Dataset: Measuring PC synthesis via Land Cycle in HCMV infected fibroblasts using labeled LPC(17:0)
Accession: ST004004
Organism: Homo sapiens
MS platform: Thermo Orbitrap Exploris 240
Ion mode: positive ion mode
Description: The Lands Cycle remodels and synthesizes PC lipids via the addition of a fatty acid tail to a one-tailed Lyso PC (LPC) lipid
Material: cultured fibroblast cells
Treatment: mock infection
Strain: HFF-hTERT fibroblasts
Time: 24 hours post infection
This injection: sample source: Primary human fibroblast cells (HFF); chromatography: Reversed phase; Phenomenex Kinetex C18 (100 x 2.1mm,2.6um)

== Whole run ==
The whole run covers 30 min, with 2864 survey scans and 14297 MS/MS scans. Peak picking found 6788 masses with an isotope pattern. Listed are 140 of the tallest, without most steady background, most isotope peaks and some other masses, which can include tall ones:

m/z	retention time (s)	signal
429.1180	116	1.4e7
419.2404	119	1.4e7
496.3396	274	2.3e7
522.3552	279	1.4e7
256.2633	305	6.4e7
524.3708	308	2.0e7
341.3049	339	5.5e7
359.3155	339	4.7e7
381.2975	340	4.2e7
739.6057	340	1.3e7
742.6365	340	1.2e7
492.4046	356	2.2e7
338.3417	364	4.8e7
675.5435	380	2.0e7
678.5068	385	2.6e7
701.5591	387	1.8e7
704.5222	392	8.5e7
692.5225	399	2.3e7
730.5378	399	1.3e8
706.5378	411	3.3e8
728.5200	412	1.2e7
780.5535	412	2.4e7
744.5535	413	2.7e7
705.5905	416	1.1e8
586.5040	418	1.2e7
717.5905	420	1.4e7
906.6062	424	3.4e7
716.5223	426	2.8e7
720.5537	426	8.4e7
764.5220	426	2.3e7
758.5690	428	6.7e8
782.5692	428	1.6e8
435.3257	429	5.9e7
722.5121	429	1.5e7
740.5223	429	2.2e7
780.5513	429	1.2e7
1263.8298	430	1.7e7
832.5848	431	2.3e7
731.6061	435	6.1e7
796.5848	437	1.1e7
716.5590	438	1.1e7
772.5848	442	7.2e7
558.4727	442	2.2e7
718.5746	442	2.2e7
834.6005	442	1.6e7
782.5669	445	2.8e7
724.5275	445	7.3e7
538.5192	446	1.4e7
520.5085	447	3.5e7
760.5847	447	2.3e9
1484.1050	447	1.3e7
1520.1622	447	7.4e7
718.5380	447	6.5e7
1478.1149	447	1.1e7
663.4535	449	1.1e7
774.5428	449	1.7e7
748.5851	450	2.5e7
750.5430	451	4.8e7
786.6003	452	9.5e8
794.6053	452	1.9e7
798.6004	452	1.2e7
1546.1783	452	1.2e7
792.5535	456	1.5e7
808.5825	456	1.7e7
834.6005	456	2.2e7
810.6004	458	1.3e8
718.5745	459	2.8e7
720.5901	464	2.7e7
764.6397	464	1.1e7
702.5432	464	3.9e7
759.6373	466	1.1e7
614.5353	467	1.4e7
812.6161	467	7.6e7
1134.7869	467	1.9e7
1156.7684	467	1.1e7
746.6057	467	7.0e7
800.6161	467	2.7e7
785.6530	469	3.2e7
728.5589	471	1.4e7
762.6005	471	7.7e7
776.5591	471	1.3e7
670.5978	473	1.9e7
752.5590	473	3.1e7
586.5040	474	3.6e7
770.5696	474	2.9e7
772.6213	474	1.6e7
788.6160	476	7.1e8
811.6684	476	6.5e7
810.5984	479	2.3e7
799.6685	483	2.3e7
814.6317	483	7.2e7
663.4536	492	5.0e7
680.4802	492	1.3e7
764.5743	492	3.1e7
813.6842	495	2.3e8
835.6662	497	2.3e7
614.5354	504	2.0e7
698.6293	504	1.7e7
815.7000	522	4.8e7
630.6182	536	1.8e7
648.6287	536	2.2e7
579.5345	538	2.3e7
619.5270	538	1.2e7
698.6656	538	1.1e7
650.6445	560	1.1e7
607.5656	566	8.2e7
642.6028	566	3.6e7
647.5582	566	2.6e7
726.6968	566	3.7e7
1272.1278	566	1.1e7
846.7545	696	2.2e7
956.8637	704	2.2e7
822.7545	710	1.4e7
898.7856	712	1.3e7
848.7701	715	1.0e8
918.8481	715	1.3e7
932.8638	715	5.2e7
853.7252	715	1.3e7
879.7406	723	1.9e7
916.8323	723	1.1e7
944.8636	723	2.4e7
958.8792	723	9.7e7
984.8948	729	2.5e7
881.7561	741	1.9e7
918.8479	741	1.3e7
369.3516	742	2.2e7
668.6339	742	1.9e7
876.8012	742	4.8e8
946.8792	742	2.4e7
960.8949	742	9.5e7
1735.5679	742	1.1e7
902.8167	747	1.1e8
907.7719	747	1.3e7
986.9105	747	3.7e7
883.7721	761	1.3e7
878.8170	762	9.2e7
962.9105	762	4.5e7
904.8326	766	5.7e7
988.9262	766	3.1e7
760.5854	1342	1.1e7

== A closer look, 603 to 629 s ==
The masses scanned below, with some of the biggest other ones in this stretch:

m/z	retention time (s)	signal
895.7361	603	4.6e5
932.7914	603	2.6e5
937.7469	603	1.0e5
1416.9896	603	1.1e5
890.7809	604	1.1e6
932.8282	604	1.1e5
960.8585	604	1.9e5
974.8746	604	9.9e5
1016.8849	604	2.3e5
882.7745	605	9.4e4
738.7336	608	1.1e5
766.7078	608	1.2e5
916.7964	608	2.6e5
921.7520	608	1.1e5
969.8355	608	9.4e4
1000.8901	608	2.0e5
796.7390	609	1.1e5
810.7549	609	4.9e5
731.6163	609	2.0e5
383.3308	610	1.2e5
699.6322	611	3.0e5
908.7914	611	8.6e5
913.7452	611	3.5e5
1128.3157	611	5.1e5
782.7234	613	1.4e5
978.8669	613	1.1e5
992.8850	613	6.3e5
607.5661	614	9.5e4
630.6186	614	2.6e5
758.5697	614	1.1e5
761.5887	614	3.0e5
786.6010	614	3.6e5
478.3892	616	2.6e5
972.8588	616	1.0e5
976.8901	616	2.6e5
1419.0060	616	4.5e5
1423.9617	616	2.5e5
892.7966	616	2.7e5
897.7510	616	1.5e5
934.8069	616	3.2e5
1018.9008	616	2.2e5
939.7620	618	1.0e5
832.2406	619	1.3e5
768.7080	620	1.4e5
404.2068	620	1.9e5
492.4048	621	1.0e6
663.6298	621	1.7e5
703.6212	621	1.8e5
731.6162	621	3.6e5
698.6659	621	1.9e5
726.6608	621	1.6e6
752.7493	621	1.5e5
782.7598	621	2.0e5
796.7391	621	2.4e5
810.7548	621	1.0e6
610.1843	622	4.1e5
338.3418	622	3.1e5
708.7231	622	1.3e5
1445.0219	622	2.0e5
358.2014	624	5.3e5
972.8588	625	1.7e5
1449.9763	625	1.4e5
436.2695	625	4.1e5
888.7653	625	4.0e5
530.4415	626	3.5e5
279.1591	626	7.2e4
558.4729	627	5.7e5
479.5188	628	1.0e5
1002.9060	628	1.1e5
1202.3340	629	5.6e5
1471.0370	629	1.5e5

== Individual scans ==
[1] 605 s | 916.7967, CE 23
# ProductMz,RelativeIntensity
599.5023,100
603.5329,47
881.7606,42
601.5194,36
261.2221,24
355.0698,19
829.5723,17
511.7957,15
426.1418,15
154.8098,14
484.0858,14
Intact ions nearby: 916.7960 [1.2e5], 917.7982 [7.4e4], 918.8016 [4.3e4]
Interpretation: Best ion formula, uncertain: C57H106NO7+.
Peak formulas, by exact mass: 881.7606: C57H101O6+; 603.5329: C39H71O4+; 601.5194: C39H69O4+; 599.5023: C39H67O4+; 261.2221: C18H29O+

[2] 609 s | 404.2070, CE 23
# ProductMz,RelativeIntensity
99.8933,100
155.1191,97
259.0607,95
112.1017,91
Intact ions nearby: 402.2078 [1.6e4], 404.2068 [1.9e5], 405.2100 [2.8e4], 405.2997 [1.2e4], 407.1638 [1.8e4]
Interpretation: Best ion formula, uncertain: C22H30NO6+. A better scan would help confirm this. Some main peaks are unassigned, so the spectrum may be mixed.

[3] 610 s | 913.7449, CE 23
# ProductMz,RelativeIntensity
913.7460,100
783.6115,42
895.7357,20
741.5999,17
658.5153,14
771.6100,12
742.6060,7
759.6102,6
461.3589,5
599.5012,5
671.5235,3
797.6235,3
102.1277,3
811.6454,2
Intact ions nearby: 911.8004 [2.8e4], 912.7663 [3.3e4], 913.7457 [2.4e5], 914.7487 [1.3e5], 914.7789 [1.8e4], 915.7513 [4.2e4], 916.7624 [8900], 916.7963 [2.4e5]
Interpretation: Best ion formula, uncertain: C55H102NaO8+.
Peak formulas, by exact mass: 913.7460: C55H102NaO8+ precursor; 895.7357: C55H100NaO7+; 783.6115: C47H84NaO7+; 771.6100: C46H84NaO7+; 759.6102: C45H84NaO7+; 741.5999: C45H82NaO6+; 671.5235: C40H72NaO6+; 658.5153: C39H71NaO6+•; 599.5012: C37H68NaO4+; 461.3589: C27H50NaO4+

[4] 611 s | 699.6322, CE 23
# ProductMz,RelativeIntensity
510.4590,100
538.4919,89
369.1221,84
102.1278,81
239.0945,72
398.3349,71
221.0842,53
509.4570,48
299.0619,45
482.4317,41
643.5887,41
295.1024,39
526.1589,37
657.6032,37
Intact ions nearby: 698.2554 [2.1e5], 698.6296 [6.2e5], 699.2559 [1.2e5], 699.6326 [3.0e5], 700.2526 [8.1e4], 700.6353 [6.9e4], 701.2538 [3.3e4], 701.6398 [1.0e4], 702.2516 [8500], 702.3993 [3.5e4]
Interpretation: The ion is C42H84NO6+. The selected precursor is its M+1 isotope peak.

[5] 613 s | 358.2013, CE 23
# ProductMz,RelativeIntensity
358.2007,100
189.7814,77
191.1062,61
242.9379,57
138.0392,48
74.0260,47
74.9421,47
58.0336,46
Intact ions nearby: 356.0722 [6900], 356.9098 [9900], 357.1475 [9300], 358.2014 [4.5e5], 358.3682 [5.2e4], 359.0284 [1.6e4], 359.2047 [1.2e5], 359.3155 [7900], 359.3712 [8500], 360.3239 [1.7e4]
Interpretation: Best ion formula, uncertain: C21H28NO4+. A better scan would help confirm this.

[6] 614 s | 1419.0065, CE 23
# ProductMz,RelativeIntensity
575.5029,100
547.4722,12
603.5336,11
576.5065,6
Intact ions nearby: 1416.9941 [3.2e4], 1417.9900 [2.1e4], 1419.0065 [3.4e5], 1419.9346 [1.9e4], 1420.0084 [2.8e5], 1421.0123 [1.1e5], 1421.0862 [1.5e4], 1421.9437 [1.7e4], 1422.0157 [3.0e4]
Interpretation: Best ion formula, uncertain: C77H146NO17P2+. Some main peaks are unassigned, so the spectrum may be mixed.

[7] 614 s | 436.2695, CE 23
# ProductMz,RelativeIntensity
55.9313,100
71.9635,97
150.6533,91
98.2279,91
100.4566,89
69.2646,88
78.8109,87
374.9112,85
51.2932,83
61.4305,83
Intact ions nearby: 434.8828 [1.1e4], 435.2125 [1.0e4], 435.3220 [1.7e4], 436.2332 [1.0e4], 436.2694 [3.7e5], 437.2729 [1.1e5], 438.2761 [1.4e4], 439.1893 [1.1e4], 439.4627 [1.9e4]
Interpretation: Best ion formula, uncertain: C24H38NO6+. A better scan would help confirm this. Some main peaks are unassigned, so the spectrum may be mixed.

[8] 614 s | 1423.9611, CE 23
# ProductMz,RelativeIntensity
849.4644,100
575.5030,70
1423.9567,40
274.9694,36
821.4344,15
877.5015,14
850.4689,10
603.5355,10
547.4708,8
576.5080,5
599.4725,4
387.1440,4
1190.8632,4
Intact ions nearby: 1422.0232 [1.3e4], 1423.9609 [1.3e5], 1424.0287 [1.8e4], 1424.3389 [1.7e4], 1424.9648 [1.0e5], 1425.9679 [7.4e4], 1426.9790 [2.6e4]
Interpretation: Best ion formula, uncertain: C77H142NaO17P2+. Some main peaks are unassigned, so the spectrum may be mixed.

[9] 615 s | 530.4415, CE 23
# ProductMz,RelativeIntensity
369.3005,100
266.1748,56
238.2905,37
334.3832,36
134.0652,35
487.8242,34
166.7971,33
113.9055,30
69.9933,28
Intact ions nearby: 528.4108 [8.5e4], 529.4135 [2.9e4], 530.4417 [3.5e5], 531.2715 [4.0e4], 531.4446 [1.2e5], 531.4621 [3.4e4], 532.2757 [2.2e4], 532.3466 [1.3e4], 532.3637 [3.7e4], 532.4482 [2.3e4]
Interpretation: Best ion formula, uncertain: C30H60NO6+.

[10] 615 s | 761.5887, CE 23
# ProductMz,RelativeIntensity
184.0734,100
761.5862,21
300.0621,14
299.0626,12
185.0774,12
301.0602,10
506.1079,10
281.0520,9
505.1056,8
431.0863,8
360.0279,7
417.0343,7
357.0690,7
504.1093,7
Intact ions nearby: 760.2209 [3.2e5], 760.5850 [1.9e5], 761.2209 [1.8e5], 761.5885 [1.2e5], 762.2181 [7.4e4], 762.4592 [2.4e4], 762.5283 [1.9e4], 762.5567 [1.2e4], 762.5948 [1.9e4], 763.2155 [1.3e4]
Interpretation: [M+H]+ of PC 34:1, C42H82NO8P. The selected precursor is its M+1 isotope peak. (p = 0.90) The spectrum may be mixed.

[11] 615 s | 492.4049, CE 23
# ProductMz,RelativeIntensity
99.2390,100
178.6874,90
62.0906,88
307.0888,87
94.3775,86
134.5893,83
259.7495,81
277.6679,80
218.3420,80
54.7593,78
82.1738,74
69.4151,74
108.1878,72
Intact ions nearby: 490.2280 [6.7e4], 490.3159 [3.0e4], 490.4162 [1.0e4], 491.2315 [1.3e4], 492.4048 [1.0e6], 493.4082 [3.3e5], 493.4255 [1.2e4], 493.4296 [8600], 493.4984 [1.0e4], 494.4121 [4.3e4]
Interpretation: Best ion formula, uncertain: C30H54NO4+. A better scan would help confirm this. Some main peaks are unassigned, so the spectrum may be mixed.

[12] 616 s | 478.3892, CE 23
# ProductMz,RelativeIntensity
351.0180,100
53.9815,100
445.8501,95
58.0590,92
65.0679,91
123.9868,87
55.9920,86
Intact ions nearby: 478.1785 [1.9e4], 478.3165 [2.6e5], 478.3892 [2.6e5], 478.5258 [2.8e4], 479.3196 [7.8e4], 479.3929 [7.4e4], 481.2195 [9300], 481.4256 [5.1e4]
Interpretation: Best ion formula, uncertain: C29H52NO4+. A better scan would help confirm this. Some main peaks are unassigned, so the spectrum may be mixed. The spectrum may be mixed.

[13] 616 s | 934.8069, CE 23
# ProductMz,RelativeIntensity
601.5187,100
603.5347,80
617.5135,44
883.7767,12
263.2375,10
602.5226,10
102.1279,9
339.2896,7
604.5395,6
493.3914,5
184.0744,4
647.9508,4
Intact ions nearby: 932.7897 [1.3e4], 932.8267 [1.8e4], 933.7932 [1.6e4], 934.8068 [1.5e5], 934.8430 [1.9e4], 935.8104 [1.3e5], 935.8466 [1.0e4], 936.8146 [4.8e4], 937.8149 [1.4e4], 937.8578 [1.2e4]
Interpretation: The ion is C57H108NO8+. (p = 0.96). Likely class: Glycerolipids.
Peak formulas, by exact mass: 617.5135: C39H69O5+; 603.5347: C39H71O4+; 601.5187: C39H69O4+; 339.2896: C21H39O3+; 263.2375: C18H31O+

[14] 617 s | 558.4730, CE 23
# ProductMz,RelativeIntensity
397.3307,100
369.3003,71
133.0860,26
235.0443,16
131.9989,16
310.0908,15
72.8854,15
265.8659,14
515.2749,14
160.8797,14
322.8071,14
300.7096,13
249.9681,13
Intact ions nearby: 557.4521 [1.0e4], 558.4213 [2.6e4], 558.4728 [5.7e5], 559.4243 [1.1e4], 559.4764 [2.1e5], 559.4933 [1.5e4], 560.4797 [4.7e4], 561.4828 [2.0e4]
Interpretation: Best ion formula, uncertain: C32H64NO6+.
Peak formulas, by exact mass: 397.3307: C24H45O4+; 369.3003: C22H41O4+

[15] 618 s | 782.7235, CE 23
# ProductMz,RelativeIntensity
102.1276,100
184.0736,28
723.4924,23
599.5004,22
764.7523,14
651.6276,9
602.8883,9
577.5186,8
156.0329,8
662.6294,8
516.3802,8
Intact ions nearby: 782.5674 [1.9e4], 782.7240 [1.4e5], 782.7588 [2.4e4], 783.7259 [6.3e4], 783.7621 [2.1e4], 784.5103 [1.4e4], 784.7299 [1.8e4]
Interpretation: Best ion formula, uncertain: C48H96NO6+. A better scan would help confirm this. (p = 0.85).
Peak formulas, by exact mass: 651.6276: C42H83O4+

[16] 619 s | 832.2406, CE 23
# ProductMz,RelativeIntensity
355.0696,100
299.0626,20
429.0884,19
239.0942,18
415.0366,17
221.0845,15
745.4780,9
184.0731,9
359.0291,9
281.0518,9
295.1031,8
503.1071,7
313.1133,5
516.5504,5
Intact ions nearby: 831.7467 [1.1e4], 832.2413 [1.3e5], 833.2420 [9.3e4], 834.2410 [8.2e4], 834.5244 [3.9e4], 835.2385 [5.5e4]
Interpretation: Reads as siloxane background ion. (p = 0.95)

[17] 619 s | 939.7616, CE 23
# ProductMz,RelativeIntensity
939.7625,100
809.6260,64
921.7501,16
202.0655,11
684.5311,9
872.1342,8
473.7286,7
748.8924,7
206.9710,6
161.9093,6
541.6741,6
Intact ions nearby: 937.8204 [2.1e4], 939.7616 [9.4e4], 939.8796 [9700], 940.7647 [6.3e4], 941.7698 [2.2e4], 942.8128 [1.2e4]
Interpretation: Best ion formula, uncertain: C57H104NaO8+.
Peak formulas, by exact mass: 939.7625: C57H104NaO8+ precursor; 921.7501: C57H102NaO7+; 809.6260: C49H86NaO7+; 684.5311: C41H73NaO6+•

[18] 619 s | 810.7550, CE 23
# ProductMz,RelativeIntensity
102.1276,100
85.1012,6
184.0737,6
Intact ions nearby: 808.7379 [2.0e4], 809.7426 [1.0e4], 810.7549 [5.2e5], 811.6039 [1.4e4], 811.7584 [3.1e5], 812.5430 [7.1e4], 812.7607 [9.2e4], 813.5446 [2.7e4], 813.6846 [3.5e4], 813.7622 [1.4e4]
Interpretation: Best ion formula, uncertain: C50H100NO6+. (p = 0.89).
Peak formulas, by exact mass: 85.1012: C6H13+

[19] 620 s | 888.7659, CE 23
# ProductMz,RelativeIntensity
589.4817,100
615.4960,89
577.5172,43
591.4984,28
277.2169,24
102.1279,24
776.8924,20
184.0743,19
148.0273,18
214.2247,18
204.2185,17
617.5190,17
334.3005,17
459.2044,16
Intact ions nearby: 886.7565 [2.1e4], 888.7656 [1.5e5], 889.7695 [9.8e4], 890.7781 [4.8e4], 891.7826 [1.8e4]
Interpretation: Best ion formula, uncertain: C55H102NO7+.

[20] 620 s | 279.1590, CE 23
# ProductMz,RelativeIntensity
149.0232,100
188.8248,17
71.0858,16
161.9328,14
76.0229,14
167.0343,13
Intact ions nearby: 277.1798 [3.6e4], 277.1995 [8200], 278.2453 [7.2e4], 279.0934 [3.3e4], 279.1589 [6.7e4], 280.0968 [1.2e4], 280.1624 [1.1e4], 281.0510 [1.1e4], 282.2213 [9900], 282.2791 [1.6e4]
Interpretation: [M+H]+ of C16H22O4; a weak lead is MEHP, CCCCC(CC)COC(=O)c1ccccc1C(=O)O or something close to it. (p = 0.64). Likely class: Benzene and substituted derivatives.
Peak formulas, by exact mass: 167.0343: C8H7O4+; 149.0232: C8H5O3+; 71.0858: C5H11+
Structure candidates for C16H22O4 [M+H]+, most likely first: 0.32 MEHP, CCCCC(CC)COC(=O)c1ccccc1C(=O)O; 0.04 Octyl hydrogen phthalate, CCCCCCCCOC(=O)c1ccccc1C(=O)O; 0.64 none of these

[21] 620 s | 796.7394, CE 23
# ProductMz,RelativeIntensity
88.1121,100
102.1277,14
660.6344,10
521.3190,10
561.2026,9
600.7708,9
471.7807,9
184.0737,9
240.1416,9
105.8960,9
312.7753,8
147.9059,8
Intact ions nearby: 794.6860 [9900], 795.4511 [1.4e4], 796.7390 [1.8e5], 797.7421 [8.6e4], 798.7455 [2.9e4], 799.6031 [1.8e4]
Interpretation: The ion is C49H98NO6+. A better scan would help confirm this. (p = 0.91)

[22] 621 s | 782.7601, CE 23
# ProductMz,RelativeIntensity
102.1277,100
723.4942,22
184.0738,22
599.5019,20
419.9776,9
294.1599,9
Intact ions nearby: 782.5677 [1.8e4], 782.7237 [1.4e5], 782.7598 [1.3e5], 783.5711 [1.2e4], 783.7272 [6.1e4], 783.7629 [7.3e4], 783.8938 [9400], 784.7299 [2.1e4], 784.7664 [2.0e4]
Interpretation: Best ion formula, uncertain: C49H100NO5+. (p = 0.52) The spectrum may be mixed.

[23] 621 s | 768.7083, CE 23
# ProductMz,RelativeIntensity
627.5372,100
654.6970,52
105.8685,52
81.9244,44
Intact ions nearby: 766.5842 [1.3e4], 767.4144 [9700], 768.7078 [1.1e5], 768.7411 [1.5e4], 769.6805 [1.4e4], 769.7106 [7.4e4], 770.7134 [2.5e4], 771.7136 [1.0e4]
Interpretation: Best ion formula, uncertain: C47H94NO6+. A better scan would help confirm this.

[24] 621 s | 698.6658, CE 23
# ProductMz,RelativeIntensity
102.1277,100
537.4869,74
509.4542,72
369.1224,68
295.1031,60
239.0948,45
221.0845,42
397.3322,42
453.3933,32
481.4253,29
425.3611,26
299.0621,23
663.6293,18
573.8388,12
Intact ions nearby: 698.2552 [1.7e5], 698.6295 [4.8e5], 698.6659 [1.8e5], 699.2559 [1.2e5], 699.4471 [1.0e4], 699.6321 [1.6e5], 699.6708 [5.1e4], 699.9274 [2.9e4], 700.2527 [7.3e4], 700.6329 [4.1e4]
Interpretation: Best ion formula, uncertain: C43H88NO5+. Some main peaks are unassigned, so the spectrum may be mixed. The spectrum may be mixed.

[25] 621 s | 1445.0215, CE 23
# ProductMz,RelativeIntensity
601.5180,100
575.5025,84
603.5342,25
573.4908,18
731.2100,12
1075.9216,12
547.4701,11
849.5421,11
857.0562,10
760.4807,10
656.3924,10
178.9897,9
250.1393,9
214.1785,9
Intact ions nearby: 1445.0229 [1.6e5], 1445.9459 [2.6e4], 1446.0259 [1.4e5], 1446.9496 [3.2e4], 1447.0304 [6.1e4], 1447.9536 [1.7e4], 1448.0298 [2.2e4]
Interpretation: The ion is C79H148NO17P2+. Some main peaks are unassigned, so the spectrum may be mixed.

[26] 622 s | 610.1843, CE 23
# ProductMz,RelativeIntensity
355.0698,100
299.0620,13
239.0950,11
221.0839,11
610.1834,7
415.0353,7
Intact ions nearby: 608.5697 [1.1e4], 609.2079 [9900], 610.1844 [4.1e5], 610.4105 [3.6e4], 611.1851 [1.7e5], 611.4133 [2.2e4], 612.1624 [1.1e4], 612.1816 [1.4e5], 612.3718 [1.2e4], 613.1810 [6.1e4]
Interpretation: Reads as siloxane background ion. (p = 0.95)

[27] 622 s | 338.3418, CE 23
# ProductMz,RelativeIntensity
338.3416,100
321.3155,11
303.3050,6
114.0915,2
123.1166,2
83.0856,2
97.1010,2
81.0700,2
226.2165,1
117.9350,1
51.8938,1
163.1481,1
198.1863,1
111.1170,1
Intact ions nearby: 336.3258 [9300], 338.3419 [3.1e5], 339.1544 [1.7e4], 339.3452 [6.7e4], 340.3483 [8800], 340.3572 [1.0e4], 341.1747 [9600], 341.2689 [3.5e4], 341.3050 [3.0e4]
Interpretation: A weak lead: FA 22:1 amide, C22H43NO, [M+H]+. (p = 0.70).
Peak formulas, by exact mass: 338.3416: C22H44NO+ precursor; 321.3155: C22H41O+; 303.3050: C22H39+; 226.2165: C14H28NO+; 163.1481: C12H19+; 123.1166: C9H15+; 114.0915: C6H12NO+; 111.1170: C8H15+; 97.1010: C7H13+; 83.0856: C6H11+; 81.0700: C6H9+

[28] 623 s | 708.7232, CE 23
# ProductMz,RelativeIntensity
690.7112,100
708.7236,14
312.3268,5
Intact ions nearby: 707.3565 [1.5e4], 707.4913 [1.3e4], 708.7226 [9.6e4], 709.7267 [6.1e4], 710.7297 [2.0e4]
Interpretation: Likely formula C46H93NO3 ([M+H]+, ion C46H94NO3+). (p = 0.97). Likely class: Sphingolipids.
Peak formulas, by exact mass: 708.7236: C46H94NO3+ precursor; 690.7112: C46H92NO2+; 312.3268: C20H42NO+

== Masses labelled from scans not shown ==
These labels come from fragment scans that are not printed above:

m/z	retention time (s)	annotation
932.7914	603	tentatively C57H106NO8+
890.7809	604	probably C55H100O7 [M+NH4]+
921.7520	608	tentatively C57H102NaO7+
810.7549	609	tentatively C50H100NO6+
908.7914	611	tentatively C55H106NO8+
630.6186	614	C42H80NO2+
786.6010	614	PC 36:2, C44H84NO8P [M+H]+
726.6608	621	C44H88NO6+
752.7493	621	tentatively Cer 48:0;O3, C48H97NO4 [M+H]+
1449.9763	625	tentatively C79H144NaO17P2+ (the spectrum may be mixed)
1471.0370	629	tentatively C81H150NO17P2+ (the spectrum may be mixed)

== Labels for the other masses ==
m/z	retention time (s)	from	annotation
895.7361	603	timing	probably [M+Na]+ of the molecule that gives 890.7809 (C55H100O7)
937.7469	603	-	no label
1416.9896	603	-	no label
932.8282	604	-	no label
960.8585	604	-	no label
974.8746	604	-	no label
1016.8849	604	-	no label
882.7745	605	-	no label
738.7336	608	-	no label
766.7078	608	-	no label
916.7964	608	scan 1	tentatively C57H106NO7+
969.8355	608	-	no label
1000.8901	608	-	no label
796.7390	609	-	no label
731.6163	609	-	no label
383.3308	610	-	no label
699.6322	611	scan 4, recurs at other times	perhaps an isotope peak of C42H84NO6+ (perhaps background, or a peak's tail)
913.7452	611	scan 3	tentatively C55H102NaO8+
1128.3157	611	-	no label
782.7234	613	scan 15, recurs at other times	tentatively C48H96NO6+ (perhaps background, or a peak's tail)
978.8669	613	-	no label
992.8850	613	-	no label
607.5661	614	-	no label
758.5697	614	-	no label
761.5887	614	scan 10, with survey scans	probably an isotope peak of 760.5854
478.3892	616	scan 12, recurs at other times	tentatively C29H52NO4+ (the spectrum may be mixed) (perhaps background, or a peak's tail)
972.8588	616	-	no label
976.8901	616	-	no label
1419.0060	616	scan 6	tentatively C77H146NO17P2+ (the spectrum may be mixed)
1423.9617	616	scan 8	tentatively C77H142NaO17P2+ (the spectrum may be mixed)
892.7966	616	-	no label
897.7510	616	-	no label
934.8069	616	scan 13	C57H108NO8+
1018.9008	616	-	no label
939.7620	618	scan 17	tentatively C57H104NaO8+
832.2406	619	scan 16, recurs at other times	probably a siloxane background ion (perhaps background, or a peak's tail)
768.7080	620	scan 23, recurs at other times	tentatively C47H94NO6+ (perhaps background, or a peak's tail)
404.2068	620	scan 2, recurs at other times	tentatively C22H30NO6+ (the spectrum may be mixed) (perhaps background, or a peak's tail)
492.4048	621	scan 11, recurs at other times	tentatively C30H54NO4+ (the spectrum may be mixed) (perhaps background, or a peak's tail)
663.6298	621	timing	probably [M+H-H2O]+ of the molecule that gives 698.6659 (tentatively C43H84O5)
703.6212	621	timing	probably [M+Na]+ of the molecule that gives 698.6659 (tentatively C43H84O5)
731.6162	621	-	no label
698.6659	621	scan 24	tentatively C43H88NO5+ (the spectrum may be mixed), which with 703.6212 and 663.6298 fits [M+NH4]+ of C43H84O5
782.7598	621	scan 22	tentatively C49H100NO5+ (the spectrum may be mixed)
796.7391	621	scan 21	probably C49H98NO6+
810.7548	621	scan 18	tentatively C50H100NO6+
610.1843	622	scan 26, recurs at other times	probably a siloxane background ion (perhaps background, or a peak's tail)
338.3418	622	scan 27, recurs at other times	tentatively FA 22:1 amide, C22H43NO [M+H]+, usually a lab contaminant (perhaps background, or a peak's tail)
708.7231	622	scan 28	probably C46H93NO3 [M+H]+
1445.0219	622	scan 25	probably C79H148NO17P2+ (the spectrum may be mixed)
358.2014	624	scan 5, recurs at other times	tentatively C21H28NO4+ (perhaps background, or a peak's tail)
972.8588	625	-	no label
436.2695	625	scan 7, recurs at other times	tentatively C24H38NO6+ (the spectrum may be mixed) (perhaps background, or a peak's tail)
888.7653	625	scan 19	tentatively C55H102NO7+
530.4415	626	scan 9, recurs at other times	tentatively C30H60NO6+ (perhaps background, or a peak's tail)
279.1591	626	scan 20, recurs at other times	tentatively MEHP or an isomer, C16H22O4 [M+H]+, usually a lab contaminant (perhaps background, or a peak's tail)
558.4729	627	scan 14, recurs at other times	tentatively C32H64NO6+ (perhaps background, or a peak's tail)
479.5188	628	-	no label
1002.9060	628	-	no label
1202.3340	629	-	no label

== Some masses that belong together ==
- At 604 s, 2 masses probably come from one molecule, C55H100O7: 890.7809 [M+NH4]+ and 895.7361 [M+Na]+.
- At 621 s, 3 masses probably come from one molecule, C43H84O5: 698.6659 [M+NH4]+, 703.6212 [M+Na]+ and 663.6298 [M+H-H2O]+.